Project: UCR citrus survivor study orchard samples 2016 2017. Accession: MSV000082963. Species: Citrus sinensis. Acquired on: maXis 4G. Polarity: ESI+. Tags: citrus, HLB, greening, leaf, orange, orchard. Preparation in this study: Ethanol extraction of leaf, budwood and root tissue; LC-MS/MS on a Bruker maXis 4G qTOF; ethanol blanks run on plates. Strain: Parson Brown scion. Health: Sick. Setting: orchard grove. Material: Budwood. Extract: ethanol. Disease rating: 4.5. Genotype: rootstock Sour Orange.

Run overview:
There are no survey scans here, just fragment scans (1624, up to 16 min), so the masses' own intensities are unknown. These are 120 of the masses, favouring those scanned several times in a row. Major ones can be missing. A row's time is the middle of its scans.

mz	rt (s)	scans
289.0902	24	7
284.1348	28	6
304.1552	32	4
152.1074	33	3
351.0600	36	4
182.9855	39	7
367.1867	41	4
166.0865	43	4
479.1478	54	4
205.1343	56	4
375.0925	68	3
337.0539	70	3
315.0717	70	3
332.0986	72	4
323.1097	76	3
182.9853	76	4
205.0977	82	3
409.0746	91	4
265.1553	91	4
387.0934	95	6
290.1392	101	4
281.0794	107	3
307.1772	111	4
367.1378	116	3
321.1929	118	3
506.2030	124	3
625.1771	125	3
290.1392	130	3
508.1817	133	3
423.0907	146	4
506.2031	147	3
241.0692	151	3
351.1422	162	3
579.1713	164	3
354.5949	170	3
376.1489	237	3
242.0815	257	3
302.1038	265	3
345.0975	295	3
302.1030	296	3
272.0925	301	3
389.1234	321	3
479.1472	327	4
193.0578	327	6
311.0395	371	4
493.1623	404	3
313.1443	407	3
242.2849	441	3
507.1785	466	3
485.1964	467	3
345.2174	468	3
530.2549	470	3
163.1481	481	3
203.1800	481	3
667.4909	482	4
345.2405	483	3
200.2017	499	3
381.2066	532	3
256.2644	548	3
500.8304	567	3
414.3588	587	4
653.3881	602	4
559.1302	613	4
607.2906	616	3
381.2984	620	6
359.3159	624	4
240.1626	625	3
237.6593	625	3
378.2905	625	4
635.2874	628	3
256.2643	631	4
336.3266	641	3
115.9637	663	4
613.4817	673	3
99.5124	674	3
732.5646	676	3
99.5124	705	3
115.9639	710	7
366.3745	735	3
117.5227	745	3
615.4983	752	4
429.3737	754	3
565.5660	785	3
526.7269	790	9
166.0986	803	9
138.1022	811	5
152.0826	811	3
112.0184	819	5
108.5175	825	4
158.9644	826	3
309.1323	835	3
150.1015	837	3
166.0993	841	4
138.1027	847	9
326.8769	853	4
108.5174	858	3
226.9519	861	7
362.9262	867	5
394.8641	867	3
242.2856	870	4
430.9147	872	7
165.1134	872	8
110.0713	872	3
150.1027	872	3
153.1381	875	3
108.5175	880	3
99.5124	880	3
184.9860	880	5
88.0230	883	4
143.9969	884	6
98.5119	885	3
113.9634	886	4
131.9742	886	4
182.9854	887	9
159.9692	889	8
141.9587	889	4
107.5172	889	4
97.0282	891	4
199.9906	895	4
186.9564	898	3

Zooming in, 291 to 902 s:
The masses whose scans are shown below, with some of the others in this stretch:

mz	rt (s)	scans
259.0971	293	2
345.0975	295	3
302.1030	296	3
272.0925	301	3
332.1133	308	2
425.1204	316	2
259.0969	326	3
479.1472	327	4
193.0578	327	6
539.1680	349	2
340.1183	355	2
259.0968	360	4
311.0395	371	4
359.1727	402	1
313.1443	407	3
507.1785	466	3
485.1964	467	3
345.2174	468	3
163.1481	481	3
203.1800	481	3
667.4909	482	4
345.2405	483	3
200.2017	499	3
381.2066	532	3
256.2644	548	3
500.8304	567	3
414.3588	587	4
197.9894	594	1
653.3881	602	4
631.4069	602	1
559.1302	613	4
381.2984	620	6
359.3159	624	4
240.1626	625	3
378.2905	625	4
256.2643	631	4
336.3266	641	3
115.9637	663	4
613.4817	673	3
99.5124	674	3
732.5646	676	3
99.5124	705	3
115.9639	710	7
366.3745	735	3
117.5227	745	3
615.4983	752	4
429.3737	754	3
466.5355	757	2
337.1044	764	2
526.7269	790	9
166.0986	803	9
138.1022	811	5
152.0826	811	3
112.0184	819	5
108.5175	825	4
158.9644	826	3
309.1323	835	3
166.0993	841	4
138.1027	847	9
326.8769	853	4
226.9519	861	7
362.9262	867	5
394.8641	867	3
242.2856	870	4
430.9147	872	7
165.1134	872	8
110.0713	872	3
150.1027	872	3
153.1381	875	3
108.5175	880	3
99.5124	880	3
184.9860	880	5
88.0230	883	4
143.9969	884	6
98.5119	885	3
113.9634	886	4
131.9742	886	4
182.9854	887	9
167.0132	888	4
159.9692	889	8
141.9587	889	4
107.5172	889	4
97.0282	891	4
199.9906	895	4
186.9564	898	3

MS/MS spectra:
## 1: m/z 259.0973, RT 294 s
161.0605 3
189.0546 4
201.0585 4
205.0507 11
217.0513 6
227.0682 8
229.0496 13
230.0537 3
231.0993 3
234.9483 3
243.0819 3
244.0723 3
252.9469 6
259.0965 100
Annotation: Ion formula C15H15O4+; adduct and structure open. Estimated probability 0.98.
Fragment ions: 259.0965 C15H15O4+ precursor; 231.0993 C14H15O3+ loss of CO; 229.0496 C13H9O4+ loss of C2H6; 227.0682 C14H11O3+ loss of CH4O; 205.0507 C11H9O4+ loss of C4H6; 189.0546 C11H9O3+ loss of C4H6O; 161.0605 C10H9O2+ loss of C5H6O2

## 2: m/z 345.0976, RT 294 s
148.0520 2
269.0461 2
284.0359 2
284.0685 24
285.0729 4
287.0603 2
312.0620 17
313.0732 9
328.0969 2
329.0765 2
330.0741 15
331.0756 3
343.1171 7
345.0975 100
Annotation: Ion C18H17O7+, likely [M+H]+ of C18H16O7; structure open. Estimated probability 0.97. Class: Flavonoids.
Fragment ions: 345.0975 C18H17O7+ precursor; 269.0461 C15H9O5+ loss of C3H8O2
Chance of each structure for C18H16O7 [M+H]+: Cirsilineol, COc1cc(-c2cc(=O)c3c(O)c(OC)c(OC)cc3o2)ccc1O: 50%; Eupatorin, COc1ccc(-c2cc(=O)c3c(O)c(OC)c(OC)cc3o2)cc1O: 31%; not listed: 19%

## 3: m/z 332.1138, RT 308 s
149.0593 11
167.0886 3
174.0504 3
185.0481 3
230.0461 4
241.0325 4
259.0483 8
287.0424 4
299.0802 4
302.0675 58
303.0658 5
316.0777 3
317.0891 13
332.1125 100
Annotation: Ion C17H18NO6+, likely [M+H]+ of C17H17NO6; structure open. Estimated probability 0.94. Class: Quinolines and derivatives.
Fragment ions: 332.1125 C17H18NO6+ precursor; 302.0675 C15H12NO6+ loss of C2H6; 230.0461 C12H8NO4+; 149.0593 C9H9O2+
Chance of each structure for C17H17NO6 [M+H]+: Citibrasine, COc1c(OC)c(OC)c2c(c1O)c(=O)c1cccc(O)c1n2C: 18%; not listed: 82%

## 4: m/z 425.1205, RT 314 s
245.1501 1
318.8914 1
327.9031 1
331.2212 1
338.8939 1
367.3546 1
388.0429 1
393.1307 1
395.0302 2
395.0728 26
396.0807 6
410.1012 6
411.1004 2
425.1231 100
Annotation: Ion C21H22NaO8+, likely [M+Na]+ of C21H22O8; structure open. Estimated probability 0.90. Class: Flavonoids.
Fragment ions: 425.1231 C21H22NaO8+ precursor; 395.0728 C19H16NaO8+ loss of C2H6

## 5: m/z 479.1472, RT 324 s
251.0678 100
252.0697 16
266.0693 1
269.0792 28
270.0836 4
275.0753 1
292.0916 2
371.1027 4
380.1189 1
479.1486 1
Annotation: Ion formula C28H24NaO6+; adduct and structure open. Estimated probability 0.99. Class: Coumarins and derivatives.

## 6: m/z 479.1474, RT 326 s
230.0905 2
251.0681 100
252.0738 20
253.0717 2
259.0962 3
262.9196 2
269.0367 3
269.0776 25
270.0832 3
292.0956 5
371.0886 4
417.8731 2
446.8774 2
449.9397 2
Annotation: Ion formula C28H24NaO6+; adduct and structure open. Estimated probability 0.99. Class: Coumarins and derivatives.
Fragment ions: 269.0776 C14H14NaO4+

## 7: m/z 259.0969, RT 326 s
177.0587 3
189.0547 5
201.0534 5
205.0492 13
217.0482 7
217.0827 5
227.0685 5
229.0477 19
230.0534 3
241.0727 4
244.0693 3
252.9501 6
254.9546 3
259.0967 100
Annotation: Ion formula C15H15O4+; adduct and structure open. Estimated probability 0.97.
Fragment ions: 259.0967 C15H15O4+ precursor; 229.0477 C13H9O4+ loss of C2H6; 227.0685 C14H11O3+ loss of CH4O; 217.0482 C12H9O4+ loss of C3H6; 205.0492 C11H9O4+ loss of C4H6; 201.0534 C12H9O3+ loss of C3H6O; 189.0547 C11H9O3+ loss of C4H6O
Chance of each structure for C15H14O4 [M+H]+: 4-methoxy-8,8-dimethylpyrano[2,3-f]chromen-2-one, COc1cc(=O)oc2c3c(ccc12)OC(C)(C)C=C3: 4%; Ptaeroxylin, CC1=CCc2c(cc3oc(C)cc(=O)c3c2O)OC1: 3%; 5-Methoxyseselin, COc1cc2c(c3oc(=O)ccc13)C=CC(C)(C)O2: 3%; not listed: 90%

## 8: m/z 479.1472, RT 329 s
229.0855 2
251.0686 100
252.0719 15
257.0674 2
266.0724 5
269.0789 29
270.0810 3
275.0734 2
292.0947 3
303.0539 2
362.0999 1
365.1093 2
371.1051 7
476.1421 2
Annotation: Ion formula C28H24NaO6+; adduct and structure open. Estimated probability 0.99. Class: Coumarins and derivatives.

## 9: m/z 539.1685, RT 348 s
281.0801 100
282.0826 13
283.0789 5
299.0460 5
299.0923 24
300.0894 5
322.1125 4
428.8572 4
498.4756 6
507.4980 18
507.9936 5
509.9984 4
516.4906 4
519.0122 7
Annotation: Ion formula C30H28NaO8+; adduct and structure open. Estimated probability 0.99.
Fragment ions: 299.0923 C17H15O5+

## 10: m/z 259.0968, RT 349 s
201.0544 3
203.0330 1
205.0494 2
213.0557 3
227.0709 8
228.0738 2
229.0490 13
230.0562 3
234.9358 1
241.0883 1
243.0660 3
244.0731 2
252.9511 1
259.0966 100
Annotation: Ion formula C15H15O4+; adduct and structure open. Estimated probability 1.00.
Fragment ions: 259.0966 C15H15O4+ precursor; 243.0660 C14H11O4+ loss of CH4; 229.0490 C13H9O4+ loss of C2H6; 227.0709 C14H11O3+ loss of CH4O; 213.0557 C13H9O3+ loss of C2H6O; 205.0494 C11H9O4+ loss of C4H6; 203.0330 C11H7O4+ loss of C4H8; 201.0544 C12H9O3+ loss of C3H6O

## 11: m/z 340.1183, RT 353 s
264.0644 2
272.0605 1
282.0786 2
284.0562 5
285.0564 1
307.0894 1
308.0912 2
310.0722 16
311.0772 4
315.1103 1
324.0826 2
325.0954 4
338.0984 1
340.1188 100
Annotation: Ion C19H18NO5+, likely [M+H]+ of C19H17NO5; structure open. Estimated probability 0.98. Class: Quinolines and derivatives.
Fragment ions: 340.1188 C19H18NO5+ precursor; 310.0722 C17H12NO5+ loss of C2H6; 308.0912 C18H14NO4+ loss of CH4O; 284.0562 C15H10NO5+ loss of C4H8; 264.0644 C16H10NO3+ loss of C3H8O2
Chance of each structure for C19H17NO5 [M+H]+: COc1c(O)ccc2c(=O)c3c(O)cc4c(c3[nH]c12)C=CC(C)(C)O4: 20%; Citracridone III, Cn1c2c(O)c(O)ccc2c(=O)c2c(O)cc3c(c21)C=CC(C)(C)O3: 5%; not listed: 75%

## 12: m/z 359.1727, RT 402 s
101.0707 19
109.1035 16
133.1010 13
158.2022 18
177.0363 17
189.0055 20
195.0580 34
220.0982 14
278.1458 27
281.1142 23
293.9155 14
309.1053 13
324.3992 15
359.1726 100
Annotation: Fragments with one fitting formula: 133.1010 C10H13+, 101.0707 C4H9N2O+.

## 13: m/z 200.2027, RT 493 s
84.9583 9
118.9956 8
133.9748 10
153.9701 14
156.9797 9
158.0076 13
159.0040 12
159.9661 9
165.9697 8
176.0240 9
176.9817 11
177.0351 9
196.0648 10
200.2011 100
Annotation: Tentative composition C12H26NO+. A better scan would help confirm this.

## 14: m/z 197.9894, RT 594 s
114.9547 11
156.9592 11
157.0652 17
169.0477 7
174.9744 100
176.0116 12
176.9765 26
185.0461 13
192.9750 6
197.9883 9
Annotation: Likely inorganic or metal-containing ion. Estimated probability 0.80.

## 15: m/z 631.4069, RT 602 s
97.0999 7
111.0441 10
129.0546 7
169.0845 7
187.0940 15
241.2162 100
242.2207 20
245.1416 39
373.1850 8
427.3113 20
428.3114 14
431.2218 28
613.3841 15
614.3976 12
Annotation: Ion formula C33H59O11+; adduct and structure open. This ion alone may not settle the call.

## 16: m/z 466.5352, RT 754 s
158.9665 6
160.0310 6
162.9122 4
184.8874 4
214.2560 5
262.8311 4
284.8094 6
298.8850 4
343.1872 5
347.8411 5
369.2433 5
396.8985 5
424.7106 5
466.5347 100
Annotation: Tentative composition C32H68N+.

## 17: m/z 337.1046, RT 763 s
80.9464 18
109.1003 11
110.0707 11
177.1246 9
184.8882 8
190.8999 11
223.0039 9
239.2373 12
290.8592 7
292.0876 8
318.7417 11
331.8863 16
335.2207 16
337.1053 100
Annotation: Tentative composition C20H17O5+. Possibly formed in the source.

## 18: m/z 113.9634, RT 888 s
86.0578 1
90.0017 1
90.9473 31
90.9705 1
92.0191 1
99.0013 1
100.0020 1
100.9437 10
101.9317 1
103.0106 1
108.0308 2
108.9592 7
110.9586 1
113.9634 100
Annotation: Likely inorganic or metal-containing ion. Estimated probability 0.80.

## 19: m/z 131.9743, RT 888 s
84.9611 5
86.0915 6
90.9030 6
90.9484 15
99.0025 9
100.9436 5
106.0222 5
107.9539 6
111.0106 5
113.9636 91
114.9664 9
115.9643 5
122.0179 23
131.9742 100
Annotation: Likely inorganic or metal-containing ion. Estimated probability 0.80.

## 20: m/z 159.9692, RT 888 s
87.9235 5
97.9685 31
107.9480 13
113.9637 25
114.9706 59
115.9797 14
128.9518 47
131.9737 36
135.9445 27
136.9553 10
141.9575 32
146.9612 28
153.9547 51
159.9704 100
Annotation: Likely inorganic or metal-containing ion. Estimated probability 0.80.

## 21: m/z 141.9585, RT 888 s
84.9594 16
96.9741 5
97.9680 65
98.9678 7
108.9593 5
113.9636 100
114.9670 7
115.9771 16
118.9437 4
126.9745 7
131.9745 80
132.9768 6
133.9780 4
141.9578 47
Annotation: Likely inorganic or metal-containing ion. Estimated probability 0.80.

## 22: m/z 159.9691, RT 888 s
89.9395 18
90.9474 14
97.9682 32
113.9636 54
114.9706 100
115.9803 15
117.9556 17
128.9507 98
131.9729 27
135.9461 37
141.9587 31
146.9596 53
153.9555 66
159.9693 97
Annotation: Likely inorganic or metal-containing ion. Estimated probability 0.80.

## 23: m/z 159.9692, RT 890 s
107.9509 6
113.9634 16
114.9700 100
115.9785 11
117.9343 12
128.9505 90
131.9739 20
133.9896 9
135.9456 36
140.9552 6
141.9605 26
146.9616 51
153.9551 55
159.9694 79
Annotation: Likely inorganic or metal-containing ion. Estimated probability 0.80.

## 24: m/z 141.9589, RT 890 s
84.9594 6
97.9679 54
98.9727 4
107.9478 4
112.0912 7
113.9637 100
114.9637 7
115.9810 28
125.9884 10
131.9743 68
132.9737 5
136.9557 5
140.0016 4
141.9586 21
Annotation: Likely inorganic or metal-containing ion. Estimated probability 0.80.

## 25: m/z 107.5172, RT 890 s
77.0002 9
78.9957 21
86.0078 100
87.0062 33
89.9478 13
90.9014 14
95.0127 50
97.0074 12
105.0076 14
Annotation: No annotation.

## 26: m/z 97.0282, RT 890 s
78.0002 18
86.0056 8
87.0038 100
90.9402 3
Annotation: Tentative composition C5H5O2+. A better scan would help confirm this. Some main peaks are unassigned, so the spectrum may be mixed.

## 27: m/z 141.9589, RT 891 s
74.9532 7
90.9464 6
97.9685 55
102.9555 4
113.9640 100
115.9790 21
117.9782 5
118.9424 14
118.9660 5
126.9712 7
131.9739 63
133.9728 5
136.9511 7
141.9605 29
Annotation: Likely inorganic or metal-containing ion. Estimated probability 0.80.

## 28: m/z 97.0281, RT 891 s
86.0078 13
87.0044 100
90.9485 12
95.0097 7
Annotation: Tentative composition C5H5O2+. A better scan would help confirm this.

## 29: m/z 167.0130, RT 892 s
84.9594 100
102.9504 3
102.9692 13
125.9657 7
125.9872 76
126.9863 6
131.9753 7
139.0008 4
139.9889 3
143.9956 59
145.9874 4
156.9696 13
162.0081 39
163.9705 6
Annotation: Likely inorganic or metal-containing ion. Estimated probability 0.80.

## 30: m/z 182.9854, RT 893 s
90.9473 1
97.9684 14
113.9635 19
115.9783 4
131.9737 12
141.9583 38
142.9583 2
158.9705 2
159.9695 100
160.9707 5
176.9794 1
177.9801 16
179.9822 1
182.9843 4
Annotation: Likely inorganic or metal-containing ion. Estimated probability 0.80.

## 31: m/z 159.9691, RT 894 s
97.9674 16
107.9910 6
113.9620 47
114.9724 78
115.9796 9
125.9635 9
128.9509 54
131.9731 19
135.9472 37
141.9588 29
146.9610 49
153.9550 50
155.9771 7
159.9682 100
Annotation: Likely inorganic or metal-containing ion. Estimated probability 0.80.

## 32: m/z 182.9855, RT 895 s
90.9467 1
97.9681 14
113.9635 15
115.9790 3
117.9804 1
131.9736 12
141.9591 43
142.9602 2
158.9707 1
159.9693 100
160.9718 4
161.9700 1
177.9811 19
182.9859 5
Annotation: Likely inorganic or metal-containing ion. Estimated probability 0.80.

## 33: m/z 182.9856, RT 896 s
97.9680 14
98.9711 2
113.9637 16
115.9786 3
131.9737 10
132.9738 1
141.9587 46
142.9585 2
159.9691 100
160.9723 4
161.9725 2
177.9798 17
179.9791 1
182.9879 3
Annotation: Likely inorganic or metal-containing ion. Estimated probability 0.80.

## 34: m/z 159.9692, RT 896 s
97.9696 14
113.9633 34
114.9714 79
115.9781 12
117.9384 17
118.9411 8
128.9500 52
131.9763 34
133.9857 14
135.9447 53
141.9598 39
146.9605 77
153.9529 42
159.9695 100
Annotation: Likely inorganic or metal-containing ion. Estimated probability 0.80.

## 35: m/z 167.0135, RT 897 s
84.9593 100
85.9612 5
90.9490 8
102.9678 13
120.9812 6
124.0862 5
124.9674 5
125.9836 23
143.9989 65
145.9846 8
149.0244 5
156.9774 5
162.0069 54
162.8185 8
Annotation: Likely inorganic or metal-containing ion. Estimated probability 0.80.

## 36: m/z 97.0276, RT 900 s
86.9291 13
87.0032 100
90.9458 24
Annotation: Tentative composition C5H5O2+. A better scan would help confirm this. Some main peaks are unassigned, so the spectrum may be mixed.

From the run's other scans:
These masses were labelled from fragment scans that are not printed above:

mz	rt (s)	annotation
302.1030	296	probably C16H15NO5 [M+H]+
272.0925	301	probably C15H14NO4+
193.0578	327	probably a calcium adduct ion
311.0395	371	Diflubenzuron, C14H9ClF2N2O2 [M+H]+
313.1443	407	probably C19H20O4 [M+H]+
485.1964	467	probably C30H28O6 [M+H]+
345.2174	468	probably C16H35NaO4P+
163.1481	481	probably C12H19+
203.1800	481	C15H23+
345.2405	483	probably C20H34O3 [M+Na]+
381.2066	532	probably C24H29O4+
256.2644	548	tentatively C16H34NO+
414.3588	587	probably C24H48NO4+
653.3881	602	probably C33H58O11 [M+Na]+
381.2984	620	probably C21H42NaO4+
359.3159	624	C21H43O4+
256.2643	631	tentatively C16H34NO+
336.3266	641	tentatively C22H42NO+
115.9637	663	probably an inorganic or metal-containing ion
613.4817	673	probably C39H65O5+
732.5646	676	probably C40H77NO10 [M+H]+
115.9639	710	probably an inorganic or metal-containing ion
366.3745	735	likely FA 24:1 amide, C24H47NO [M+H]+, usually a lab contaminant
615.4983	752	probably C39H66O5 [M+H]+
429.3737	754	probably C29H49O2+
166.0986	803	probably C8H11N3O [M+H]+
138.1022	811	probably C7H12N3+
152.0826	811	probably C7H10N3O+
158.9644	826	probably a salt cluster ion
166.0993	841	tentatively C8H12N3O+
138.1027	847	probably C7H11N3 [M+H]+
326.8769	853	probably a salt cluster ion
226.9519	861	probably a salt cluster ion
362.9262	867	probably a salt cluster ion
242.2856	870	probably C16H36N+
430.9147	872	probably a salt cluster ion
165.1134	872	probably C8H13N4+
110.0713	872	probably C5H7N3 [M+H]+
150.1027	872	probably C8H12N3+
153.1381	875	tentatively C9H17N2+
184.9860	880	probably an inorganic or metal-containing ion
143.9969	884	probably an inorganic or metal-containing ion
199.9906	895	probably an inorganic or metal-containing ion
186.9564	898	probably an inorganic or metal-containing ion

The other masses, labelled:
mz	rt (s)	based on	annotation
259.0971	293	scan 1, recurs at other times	C15H15O4+ (perhaps background, or a peak's tail)
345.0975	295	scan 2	probably C18H16O7 [M+H]+
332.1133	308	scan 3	probably C17H17NO6 [M+H]+
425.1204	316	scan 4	probably C21H22O8 [M+Na]+
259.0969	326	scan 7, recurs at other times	C15H15O4+ (perhaps background, or a peak's tail)
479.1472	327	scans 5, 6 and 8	C28H24NaO6+
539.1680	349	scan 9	C30H28NaO8+
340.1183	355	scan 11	probably C19H17NO5 [M+H]+
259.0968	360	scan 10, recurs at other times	C15H15O4+ (perhaps background, or a peak's tail)
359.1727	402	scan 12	unassigned
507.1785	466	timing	probably [M+Na]+ of the molecule that gives 485.1964 (C30H28O6)
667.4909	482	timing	probably [2M+Na]+ of the molecule that gives 345.2405 (C20H34O3)
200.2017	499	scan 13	tentatively C12H26NO+
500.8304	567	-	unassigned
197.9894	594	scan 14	probably an inorganic or metal-containing ion
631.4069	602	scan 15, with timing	probably [M+H]+ of the molecule that gives 653.3881 (C33H58O11)
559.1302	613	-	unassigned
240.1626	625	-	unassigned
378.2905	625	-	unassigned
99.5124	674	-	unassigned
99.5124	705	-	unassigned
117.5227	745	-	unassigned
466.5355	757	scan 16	tentatively C32H68N+
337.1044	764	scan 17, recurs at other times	tentatively C20H17O5+ (perhaps background, or a peak's tail)
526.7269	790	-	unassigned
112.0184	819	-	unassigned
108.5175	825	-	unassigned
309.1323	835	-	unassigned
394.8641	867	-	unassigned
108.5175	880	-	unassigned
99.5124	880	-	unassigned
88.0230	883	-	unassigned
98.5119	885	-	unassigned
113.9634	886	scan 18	probably an inorganic or metal-containing ion
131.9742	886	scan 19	probably an inorganic or metal-containing ion
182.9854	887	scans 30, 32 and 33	probably an inorganic or metal-containing ion
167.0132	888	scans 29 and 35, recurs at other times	probably an inorganic or metal-containing ion (perhaps background, or a peak's tail)
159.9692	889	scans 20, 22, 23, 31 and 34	probably an inorganic or metal-containing ion
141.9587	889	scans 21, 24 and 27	probably an inorganic or metal-containing ion
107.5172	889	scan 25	unassigned
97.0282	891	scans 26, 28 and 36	tentatively C5H5O2+ (the spectrum may be mixed)

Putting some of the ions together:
- At 467 s, 2 masses probably come from one molecule, C30H28O6: 485.1964 [M+H]+ and 507.1785 [M+Na]+.
- At 483 s, 2 masses probably come from one molecule, C20H34O3: 345.2405 [M+Na]+ and 667.4909 [2M+Na]+.
- At 602 s, 2 masses probably come from one molecule, C33H58O11: 653.3881 [M+Na]+ and 631.4069 [M+H]+.